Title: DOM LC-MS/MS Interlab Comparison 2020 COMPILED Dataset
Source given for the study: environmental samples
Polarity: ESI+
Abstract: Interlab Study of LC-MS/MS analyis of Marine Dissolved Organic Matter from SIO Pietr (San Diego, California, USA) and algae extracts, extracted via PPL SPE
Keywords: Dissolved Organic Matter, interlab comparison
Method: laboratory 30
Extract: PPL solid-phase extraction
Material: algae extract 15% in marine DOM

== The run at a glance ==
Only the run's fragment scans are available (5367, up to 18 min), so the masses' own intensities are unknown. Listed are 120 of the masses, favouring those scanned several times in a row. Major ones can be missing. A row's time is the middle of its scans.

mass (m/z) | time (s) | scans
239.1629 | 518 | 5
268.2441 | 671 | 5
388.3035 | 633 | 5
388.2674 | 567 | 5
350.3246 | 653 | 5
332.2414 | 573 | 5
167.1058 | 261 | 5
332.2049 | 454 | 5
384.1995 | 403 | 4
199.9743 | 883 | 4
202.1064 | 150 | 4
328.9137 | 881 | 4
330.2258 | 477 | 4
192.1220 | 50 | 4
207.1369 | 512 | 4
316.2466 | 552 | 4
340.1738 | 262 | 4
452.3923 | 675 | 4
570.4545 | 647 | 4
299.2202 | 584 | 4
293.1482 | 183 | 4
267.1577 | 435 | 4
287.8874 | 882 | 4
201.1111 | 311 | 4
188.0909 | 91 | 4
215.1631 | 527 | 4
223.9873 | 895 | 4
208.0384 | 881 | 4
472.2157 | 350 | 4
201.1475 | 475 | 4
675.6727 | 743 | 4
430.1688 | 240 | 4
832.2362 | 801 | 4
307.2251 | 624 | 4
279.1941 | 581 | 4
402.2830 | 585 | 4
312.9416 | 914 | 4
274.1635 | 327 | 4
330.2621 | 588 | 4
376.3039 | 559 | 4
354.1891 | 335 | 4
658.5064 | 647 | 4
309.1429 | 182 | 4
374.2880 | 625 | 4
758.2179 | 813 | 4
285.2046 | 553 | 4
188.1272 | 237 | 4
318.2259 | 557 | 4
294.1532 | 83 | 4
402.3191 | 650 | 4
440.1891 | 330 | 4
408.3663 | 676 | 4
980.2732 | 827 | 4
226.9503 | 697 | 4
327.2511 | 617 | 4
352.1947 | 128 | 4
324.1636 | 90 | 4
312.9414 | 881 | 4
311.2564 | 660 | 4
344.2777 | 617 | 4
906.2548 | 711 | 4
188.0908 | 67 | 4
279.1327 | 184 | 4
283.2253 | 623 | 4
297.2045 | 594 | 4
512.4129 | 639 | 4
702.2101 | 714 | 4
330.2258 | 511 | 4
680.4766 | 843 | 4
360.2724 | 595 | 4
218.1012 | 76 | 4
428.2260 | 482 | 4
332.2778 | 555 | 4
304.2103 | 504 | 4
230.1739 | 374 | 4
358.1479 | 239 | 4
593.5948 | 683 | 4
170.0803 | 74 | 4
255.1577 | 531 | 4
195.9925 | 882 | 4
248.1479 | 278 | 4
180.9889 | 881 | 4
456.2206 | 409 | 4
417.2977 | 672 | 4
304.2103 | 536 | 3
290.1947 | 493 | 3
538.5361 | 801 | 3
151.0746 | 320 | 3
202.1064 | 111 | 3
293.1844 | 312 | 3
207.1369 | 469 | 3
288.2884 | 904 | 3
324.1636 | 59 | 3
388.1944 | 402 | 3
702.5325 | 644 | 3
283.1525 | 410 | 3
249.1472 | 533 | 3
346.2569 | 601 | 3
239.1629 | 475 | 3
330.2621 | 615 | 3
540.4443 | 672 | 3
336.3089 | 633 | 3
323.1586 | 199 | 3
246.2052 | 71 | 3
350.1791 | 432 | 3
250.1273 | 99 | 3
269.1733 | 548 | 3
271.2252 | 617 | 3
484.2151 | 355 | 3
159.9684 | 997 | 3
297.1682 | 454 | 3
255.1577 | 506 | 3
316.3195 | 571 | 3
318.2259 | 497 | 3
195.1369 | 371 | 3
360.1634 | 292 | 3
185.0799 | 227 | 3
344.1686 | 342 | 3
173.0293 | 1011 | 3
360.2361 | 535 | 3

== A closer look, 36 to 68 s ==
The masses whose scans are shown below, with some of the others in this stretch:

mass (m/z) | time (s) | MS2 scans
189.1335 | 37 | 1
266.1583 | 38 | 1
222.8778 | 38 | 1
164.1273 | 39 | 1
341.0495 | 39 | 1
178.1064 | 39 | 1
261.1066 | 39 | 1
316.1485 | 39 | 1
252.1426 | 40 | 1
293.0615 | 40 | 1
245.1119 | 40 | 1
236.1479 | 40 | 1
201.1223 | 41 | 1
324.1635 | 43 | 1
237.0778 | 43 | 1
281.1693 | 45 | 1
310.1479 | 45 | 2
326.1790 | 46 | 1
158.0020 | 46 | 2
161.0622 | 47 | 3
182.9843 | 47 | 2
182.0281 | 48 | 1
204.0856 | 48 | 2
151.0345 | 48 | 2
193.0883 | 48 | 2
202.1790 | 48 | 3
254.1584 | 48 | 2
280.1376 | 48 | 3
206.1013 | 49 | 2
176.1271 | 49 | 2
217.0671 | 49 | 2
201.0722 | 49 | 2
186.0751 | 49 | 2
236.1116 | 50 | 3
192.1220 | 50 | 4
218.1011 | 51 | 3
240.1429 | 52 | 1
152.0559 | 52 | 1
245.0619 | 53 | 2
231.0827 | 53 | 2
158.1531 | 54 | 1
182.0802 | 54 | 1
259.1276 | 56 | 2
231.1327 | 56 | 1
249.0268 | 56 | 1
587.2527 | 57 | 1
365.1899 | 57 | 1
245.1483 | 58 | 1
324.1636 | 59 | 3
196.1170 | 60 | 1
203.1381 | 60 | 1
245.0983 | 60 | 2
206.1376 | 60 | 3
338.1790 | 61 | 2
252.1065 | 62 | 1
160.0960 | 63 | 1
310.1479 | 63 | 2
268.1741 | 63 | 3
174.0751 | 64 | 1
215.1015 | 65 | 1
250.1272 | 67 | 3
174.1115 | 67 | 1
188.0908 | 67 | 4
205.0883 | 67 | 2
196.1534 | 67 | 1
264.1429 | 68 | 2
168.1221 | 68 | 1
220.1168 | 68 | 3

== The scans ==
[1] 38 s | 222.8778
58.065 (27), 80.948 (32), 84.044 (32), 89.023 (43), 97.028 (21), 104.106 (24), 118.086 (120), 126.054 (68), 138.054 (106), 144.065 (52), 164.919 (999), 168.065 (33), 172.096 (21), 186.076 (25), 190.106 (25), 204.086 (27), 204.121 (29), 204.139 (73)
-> No formula scored well. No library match.

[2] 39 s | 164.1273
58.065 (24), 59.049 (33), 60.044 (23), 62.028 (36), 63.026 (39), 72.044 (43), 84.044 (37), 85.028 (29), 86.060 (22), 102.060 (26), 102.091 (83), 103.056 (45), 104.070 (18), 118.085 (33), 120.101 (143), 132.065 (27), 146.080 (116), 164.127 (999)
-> C7H18NO3+; most likely C7H18NO3 as [M]+. No structure assigned.
Structure candidates for C7H18NO3 [M]+, most likely first:
  tris(2-hydroxyethyl)-methylazanium, C[N+](CCO)(CCO)CCO 22%
  not listed 78%
Annotated peaks:
  58.065 C3H8N+
  59.049 C3H7O+
  60.044 C2H6NO+
  72.044 C3H6NO+
  84.044 C4H6NO+
  85.028 C4H5O2+
  86.060 C4H8NO+
  102.091 C5H12NO+
  104.070 C4H10NO2+
  118.085 C5H12NO2+
  120.101 C5H14NO2+
  164.127 C7H18NO3+ precursor

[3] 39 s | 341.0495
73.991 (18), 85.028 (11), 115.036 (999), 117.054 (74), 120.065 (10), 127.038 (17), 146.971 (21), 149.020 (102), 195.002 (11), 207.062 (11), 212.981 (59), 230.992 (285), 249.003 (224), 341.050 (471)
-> [M+Na]+ of C9H18O10S; a weak lead is O=S(=O)(O)CC1OC(OCC(O)CO)C(O)C(O)C1O or something close to it. Class: Glycerolipids.
Annotated peaks:
  115.036 C3H8NaO3+
  117.054 C5H9O3+
  249.003 C6H10NaO7S+
  341.050 C9H18NaO10S+ precursor

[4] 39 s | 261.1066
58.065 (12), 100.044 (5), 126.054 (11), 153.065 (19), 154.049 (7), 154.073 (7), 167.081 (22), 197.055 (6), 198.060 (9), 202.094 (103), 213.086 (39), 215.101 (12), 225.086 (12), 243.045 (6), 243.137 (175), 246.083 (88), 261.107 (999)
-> C10H17N2O6+; most likely C10H16N2O6 as [M+H]+. No structure assigned. Class: Carboxylic acids and derivatives.
Structure candidates for C10H16N2O6 [M+H]+, most likely first:
  COC1=C(N)CC(O)(CO)C(O)C1=NCC(=O)O (in silico) 12%
  COC1=C(N)C(O)C(O)(CO)CC1=NCC(=O)O (in silico) 7%
  not listed 81%
Annotated peaks:
  58.065 C3H8N+
  126.054 C6H8NO2+
  153.065 C7H9N2O2+
  167.081 C8H11N2O2+
  213.086 C9H13N2O4+
  215.101 C9H15N2O4+
  225.086 C10H13N2O4+
  246.083 C9H14N2O6+•
  261.107 C10H17N2O6+ precursor

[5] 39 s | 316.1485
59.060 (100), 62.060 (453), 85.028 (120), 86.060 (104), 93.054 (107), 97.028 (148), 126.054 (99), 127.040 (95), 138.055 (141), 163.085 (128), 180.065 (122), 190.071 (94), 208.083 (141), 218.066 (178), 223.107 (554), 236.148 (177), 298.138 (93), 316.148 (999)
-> Mass differences fit H2O to 298.138. Low-mass fragments fit 163.085 C9H11N2O+, 138.055 C7H8NO2+, 126.054 C6H8NO2+, 97.028 C5H5O2+, 93.054 C3H9O3+, 86.060 C4H8NO+, 85.028 C4H5O2+, 62.060 C2H8NO+, 59.060 C2H7N2+. No formula scored well. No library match.

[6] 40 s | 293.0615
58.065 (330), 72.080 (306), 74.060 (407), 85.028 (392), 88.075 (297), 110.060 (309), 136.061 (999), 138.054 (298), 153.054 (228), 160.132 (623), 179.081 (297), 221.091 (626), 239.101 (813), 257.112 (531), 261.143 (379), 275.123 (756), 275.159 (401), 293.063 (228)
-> Tentative composition C9H18KO8+. This ion alone may not settle the call. Much of the strong signal is not assigned to this ion.

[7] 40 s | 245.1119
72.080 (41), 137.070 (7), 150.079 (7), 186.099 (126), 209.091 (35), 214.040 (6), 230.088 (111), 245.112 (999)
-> [M+H]+ of C10H16N2O5, probably Palythine, COC1=C(NCC(=O)O)CC(O)(CO)CC1=N. Class: Carboxylic acids and derivatives.
Structure candidates for C10H16N2O5 [M+H]+, most likely first:
  Palythine, COC1=C(NCC(=O)O)CC(O)(CO)CC1=N 77%
  not listed 23%
Annotated peaks:
  72.080 C4H10N+
  137.070 C7H9N2O+
  209.091 C10H13N2O3+
  230.088 C9H14N2O5+•
  245.112 C10H17N2O5+ precursor

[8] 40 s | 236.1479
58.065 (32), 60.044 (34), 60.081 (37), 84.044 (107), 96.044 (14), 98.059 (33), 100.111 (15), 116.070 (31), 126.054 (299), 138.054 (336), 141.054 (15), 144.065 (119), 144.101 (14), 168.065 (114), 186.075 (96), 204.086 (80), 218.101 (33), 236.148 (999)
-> Tentative composition C10H22NO5+. This spectrum alone may not be enough to confirm it.
Annotated peaks:
  58.065 C3H8N+
  60.044 C2H6NO+
  60.081 C3H10N+
  84.044 C4H6NO+
  96.044 C5H6NO+
  98.059 C5H8NO+
  100.111 C6H14N+
  116.070 C5H10NO2+
  126.054 C6H8NO2+
  138.054 C7H8NO2+
  141.054 C7H9O3+
  144.101 C7H14NO2+
  236.148 C10H22NO5+ precursor

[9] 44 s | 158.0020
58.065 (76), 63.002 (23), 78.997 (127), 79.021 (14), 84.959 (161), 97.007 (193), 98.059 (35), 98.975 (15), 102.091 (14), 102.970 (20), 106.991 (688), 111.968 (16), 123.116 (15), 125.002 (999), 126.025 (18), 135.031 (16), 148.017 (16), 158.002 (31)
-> Probably not a sample metabolite as such: calcium adduct ion, CaC6H4N3+.

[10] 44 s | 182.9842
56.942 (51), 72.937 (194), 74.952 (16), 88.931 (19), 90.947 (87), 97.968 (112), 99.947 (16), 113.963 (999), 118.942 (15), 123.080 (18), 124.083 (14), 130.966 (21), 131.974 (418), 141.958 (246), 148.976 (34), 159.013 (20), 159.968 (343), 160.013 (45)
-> Reads as inorganic or metal-containing ion.

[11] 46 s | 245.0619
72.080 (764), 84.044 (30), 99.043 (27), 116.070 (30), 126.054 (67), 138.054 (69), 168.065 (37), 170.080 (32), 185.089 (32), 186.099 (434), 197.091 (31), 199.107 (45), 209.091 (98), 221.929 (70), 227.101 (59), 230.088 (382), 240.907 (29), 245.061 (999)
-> Low-mass fragments fit 138.054 C7H8NO2+, 126.054 C6H8NO2+. No formula scored well. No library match.

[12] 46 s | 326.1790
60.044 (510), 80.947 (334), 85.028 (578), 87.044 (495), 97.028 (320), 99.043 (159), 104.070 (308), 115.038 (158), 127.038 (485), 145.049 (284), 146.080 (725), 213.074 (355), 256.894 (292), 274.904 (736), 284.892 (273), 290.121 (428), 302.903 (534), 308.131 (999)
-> Tentative composition C13H28NO8+. This spectrum alone may not be enough to confirm it.
Annotated peaks:
  85.028 C4H5O2+
  87.044 C4H7O2+
  97.028 C5H5O2+
  99.043 C5H7O2+
  115.038 C5H7O3+
  127.038 C6H7O3+
  145.049 C6H9O4+
  213.074 C10H13O5+

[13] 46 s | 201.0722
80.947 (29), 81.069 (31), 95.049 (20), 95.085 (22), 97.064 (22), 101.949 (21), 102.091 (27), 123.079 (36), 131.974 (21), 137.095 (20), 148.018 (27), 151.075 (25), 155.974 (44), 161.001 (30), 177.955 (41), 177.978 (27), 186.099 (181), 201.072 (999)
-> Tentative composition C7H14NaO5+. This spectrum alone may not be enough to confirm it.

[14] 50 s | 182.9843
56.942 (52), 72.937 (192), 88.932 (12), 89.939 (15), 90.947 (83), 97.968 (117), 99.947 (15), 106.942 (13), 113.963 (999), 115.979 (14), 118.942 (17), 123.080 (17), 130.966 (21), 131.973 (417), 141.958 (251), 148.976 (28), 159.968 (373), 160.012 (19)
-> Reads as inorganic or metal-containing ion.

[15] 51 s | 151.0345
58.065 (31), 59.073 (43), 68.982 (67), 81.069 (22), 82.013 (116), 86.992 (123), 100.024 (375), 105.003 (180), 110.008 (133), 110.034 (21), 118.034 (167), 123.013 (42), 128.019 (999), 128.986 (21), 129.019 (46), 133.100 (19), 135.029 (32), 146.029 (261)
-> Probably not a sample metabolite as such: magnesium adduct ion, MgC5H7N2O2+.

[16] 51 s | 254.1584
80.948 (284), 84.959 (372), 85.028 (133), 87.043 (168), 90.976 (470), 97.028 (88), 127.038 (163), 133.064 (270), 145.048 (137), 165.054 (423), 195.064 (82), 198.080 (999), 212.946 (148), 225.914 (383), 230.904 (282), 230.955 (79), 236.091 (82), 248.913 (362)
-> Tentative composition C10H24NO6+. This ion alone may not settle the call.

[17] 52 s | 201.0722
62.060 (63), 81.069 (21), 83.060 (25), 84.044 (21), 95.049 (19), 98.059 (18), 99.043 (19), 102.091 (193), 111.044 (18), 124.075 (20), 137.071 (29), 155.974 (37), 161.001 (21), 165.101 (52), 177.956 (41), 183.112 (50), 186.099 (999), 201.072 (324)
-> Tentative composition C7H14NaO5+. A better scan would help confirm this.

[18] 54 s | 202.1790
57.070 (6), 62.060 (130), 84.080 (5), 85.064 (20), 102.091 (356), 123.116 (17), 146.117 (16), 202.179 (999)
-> [M+H]+ of C11H23NO2, probably 4-Hydroxy-1-(2-hydroxyethyl)-2,2,6,6-tetramethylpiperidine, CC1(C)CC(O)CC(C)(C)N1CCO. Class: Piperidines.
Structure candidates for C11H23NO2 [M+H]+, most likely first:
  4-Hydroxy-1-(2-hydroxyethyl)-2,2,6,6-tetramethylpiperidine, CC1(C)CC(O)CC(C)(C)N1CCO 78%
  1-(2-hydroxyethyl)-2,2,5,6-tetramethylpiperidin-4-ol, CC1C(O)CC(C)(C)N(CCO)C1C 4%
  1-(2-hydroxyethyl)-2,2,5,5-tetramethylpiperidin-4-ol, CC1(C)CN(CCO)C(C)(C)CC1O 4%
  not listed 14%
Annotated peaks:
  62.060 C2H8NO+
  85.064 C5H9O+
  102.091 C5H12NO+
  123.116 C9H15+
  146.117 C7H16NO2+
  202.179 C11H24NO2+ precursor

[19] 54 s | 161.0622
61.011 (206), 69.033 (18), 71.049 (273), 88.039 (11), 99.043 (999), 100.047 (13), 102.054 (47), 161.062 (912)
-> Tentative composition C7H13O2S+.
Structure candidates for C7H13O2S [M]+, most likely first:
  [(E)-4-methoxy-4-oxobut-2-enyl]-dimethylsulfanium, COC(=O)C=CC[S+](C)C 10%
  C=C(C[S+](C)C)C(=O)OC (in silico) 5%
  CC(=O)C(=O)CC[S+](C)C (in silico) 4%
  not listed 81%
Annotated peaks:
  61.011 C2H5S+
  71.049 C4H7O+
  99.043 C5H7O2+
  161.062 C7H13O2S+ precursor

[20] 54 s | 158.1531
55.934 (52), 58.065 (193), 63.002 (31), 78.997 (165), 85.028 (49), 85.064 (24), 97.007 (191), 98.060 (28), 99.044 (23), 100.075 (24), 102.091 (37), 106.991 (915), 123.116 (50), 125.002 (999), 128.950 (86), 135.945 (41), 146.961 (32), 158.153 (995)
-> Tentative composition C9H20NO+. This spectrum alone may not be enough to confirm it. Much of the strong signal is not assigned to this ion.

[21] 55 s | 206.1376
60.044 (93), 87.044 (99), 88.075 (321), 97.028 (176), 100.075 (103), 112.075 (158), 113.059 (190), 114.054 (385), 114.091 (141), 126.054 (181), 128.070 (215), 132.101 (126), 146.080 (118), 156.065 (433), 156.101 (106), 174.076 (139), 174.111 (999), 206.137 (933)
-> C9H20NO4+; most likely C9H19NO4 as [M+H]+. No structure assigned.
Structure candidates for C9H19NO4 [M+H]+, most likely first:
  4-(dimethylamino)-2-methoxy-6-methyloxane-3,5-diol, COC1OC(C)C(O)C(N(C)C)C1O 17%
  not listed 83%
Annotated peaks:
  60.044 C2H6NO+
  87.044 C4H7O2+
  88.075 C4H10NO+
  97.028 C5H5O2+
  100.075 C5H10NO+
  112.075 C6H10NO+
  113.059 C6H9O2+
  114.091 C6H12NO+
  126.054 C6H8NO2+
  128.070 C6H10NO2+
  132.101 C6H14NO2+
  146.080 C6H12NO3+
  156.101 C8H14NO2+
  174.111 C8H16NO3+
  206.137 C9H20NO4+ precursor

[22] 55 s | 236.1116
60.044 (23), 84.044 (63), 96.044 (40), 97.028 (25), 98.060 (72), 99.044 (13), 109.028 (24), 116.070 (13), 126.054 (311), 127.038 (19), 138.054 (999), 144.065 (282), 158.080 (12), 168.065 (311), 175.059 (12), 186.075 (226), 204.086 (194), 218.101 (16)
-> Likely Methyl 2-acetamido-2-deoxy-glucopyranoside, COC1OC(CO)C(O)C(O)C1NC(C)=O or a close isomer (C9H17NO6, [M+H]+). Class: Organooxygen compounds.
Annotated peaks:
  84.044 C4H6NO+
  96.044 C5H6NO+
  98.060 C5H8NO+
  126.054 C6H8NO2+
  138.054 C7H8NO2+
  144.065 C6H10NO3+
  168.065 C8H10NO3+
  186.075 C8H12NO4+
  204.086 C8H14NO5+

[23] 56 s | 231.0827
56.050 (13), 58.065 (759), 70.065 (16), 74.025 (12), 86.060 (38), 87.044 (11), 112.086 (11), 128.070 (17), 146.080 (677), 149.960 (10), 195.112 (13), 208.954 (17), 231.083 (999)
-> Tentative composition C8H16NaO6+. Much of the strong signal is not assigned to this ion.

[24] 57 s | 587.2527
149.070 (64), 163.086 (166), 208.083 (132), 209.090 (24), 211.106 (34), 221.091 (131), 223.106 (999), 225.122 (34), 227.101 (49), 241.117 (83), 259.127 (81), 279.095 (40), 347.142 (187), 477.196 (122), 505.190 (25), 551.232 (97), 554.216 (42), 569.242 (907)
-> Mass differences fit H2O to 569.242. Tentative formulas, best first: C25H39N4O12+ 0.58. The first would be C25H38N4O12 as [M+H]+. Under C25H39N4O12+: assigned product ions: 569.242 C25H37N4O11+, 551.232 C25H35N4O10+, 477.196 C22H29N4O8+, 347.142 C14H23N2O8+, 279.095 C13H15N2O5+, 259.127 C11H19N2O5+, 241.117 C11H17N2O4+, 227.101 C10H15N2O4+, 223.106 C11H15N2O3+, 221.091 C11H13N2O3+, 163.086 C9H11N2O+, 149.070 C8H9N2O+. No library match.

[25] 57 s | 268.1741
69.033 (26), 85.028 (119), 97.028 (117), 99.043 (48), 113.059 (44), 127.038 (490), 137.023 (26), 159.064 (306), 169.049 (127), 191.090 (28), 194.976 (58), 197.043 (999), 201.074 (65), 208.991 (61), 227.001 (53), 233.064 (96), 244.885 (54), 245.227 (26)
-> No formula scored well. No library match.

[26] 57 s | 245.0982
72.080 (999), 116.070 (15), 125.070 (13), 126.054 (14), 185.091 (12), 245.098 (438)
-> No formula scored well. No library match.

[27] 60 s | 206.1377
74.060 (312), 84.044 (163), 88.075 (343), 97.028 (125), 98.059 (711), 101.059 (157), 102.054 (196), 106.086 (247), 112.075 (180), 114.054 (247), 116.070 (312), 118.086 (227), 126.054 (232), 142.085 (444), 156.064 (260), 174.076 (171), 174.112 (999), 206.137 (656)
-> C9H20NO4+; most likely C9H19NO4 as [M+H]+. No structure assigned.
Annotated peaks:
  74.060 C3H8NO+
  84.044 C4H6NO+
  88.075 C4H10NO+
  97.028 C5H5O2+
  98.059 C5H8NO+
  101.059 C5H9O2+
  102.054 C4H8NO2+
  106.086 C4H12NO2+
  112.075 C6H10NO+
  116.070 C5H10NO2+
  118.086 C5H12NO2+
  126.054 C6H8NO2+
  142.085 C7H12NO2+
  174.112 C8H16NO3+
  206.137 C9H20NO4+ precursor

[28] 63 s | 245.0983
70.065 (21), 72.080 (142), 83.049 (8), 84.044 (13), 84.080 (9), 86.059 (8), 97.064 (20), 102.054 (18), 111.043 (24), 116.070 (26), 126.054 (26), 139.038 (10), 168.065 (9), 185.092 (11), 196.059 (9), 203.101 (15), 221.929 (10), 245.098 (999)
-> Low-mass fragments fit 168.065 C8H10NO3+, 116.070 C5H10NO2+, 86.059 C4H8NO+, 83.049 C5H7O+. No formula scored well. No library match.

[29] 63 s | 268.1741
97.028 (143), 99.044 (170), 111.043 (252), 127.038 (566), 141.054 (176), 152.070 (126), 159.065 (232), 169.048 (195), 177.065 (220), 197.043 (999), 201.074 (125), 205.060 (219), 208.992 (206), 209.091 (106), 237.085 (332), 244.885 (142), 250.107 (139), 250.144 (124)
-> No formula scored well. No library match.

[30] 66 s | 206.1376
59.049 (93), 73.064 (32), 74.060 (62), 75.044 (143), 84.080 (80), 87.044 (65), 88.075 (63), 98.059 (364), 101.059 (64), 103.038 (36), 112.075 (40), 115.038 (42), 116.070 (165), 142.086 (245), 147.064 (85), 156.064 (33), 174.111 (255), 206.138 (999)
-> C9H20NO4+; most likely C9H19NO4 as [M+H]+. No structure assigned.
Annotated peaks:
  59.049 C3H7O+
  73.064 C4H9O+
  74.060 C3H8NO+
  75.044 C3H7O2+
  84.080 C5H10N+
  87.044 C4H7O2+
  88.075 C4H10NO+
  98.059 C5H8NO+
  101.059 C5H9O2+
  103.038 C4H7O3+
  112.075 C6H10NO+
  116.070 C5H10NO2+
  142.086 C7H12NO2+
  147.064 C6H11O4+
  174.111 C8H16NO3+
  206.138 C9H20NO4+ precursor

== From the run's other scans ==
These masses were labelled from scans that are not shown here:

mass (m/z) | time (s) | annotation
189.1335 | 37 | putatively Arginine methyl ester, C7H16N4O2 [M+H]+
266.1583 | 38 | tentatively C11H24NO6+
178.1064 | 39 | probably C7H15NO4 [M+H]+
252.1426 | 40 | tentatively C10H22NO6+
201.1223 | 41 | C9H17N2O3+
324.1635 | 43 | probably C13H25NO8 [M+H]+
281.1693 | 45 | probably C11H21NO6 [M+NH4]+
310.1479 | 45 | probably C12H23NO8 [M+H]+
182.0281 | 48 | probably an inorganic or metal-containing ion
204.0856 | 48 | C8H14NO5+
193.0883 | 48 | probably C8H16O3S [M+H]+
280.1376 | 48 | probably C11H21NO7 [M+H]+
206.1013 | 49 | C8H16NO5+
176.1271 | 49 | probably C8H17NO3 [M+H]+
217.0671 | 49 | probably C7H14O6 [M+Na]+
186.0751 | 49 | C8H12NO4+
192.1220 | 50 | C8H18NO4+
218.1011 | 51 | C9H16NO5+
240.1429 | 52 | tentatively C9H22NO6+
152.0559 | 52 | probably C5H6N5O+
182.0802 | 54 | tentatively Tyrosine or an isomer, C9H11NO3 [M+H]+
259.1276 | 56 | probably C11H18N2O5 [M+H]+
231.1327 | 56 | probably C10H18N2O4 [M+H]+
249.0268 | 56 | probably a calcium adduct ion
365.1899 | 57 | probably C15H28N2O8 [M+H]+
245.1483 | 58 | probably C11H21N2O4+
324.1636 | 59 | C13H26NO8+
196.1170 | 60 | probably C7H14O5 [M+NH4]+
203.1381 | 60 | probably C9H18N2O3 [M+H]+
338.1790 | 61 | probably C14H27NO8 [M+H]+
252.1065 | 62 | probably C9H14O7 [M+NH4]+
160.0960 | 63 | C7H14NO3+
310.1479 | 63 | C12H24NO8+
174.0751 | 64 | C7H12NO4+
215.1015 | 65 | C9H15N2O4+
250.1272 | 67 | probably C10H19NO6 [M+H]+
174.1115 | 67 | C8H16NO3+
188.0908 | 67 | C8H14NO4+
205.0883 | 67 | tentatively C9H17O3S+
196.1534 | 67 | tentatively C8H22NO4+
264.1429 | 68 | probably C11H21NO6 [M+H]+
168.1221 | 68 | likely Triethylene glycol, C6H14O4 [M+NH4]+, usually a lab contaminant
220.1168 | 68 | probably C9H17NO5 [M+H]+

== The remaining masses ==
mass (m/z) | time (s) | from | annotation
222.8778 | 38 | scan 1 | unassigned
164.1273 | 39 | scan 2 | probably C7H18NO3 [M]+
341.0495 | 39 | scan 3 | tentatively O=S(=O)(O)CC1OC(OCC(O)CO)C(O)C(O)C1O or an isomer, C9H18O10S [M+Na]+
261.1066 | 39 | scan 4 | probably C10H16N2O6 [M+H]+
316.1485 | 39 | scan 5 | unassigned
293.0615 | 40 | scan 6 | tentatively C9H18KO8+ (the spectrum may be mixed)
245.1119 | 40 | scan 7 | likely Palythine, C10H16N2O5 [M+H]+
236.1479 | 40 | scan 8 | tentatively C10H22NO5+
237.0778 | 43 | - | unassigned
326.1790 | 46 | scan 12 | tentatively C13H28NO8+
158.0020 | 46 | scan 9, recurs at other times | probably a calcium adduct ion (perhaps background, or a peak's tail)
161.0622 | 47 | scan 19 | tentatively C7H13O2S+
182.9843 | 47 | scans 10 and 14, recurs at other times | probably an inorganic or metal-containing ion (perhaps background, or a peak's tail)
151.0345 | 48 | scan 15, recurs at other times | probably a magnesium adduct ion (perhaps background, or a peak's tail)
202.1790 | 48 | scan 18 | likely 4-Hydroxy-1-(2-hydroxyethyl)-2,2,6,6-tetramethylpiperidine, C11H23NO2 [M+H]+, usually a lab contaminant
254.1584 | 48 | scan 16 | tentatively C10H24NO6+
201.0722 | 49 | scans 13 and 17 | tentatively C7H14NaO5+
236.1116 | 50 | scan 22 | likely Methyl 2-acetamido-2-deoxy-glucopyranoside or an isomer, C9H17NO6 [M+H]+
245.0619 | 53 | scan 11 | unassigned
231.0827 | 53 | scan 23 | tentatively C8H16NaO6+ (the spectrum may be mixed)
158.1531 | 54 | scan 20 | tentatively C9H20NO+ (the spectrum may be mixed)
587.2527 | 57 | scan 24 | unassigned
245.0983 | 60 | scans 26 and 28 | unassigned
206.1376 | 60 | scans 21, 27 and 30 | probably C9H19NO4 [M+H]+
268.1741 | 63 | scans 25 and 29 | unassigned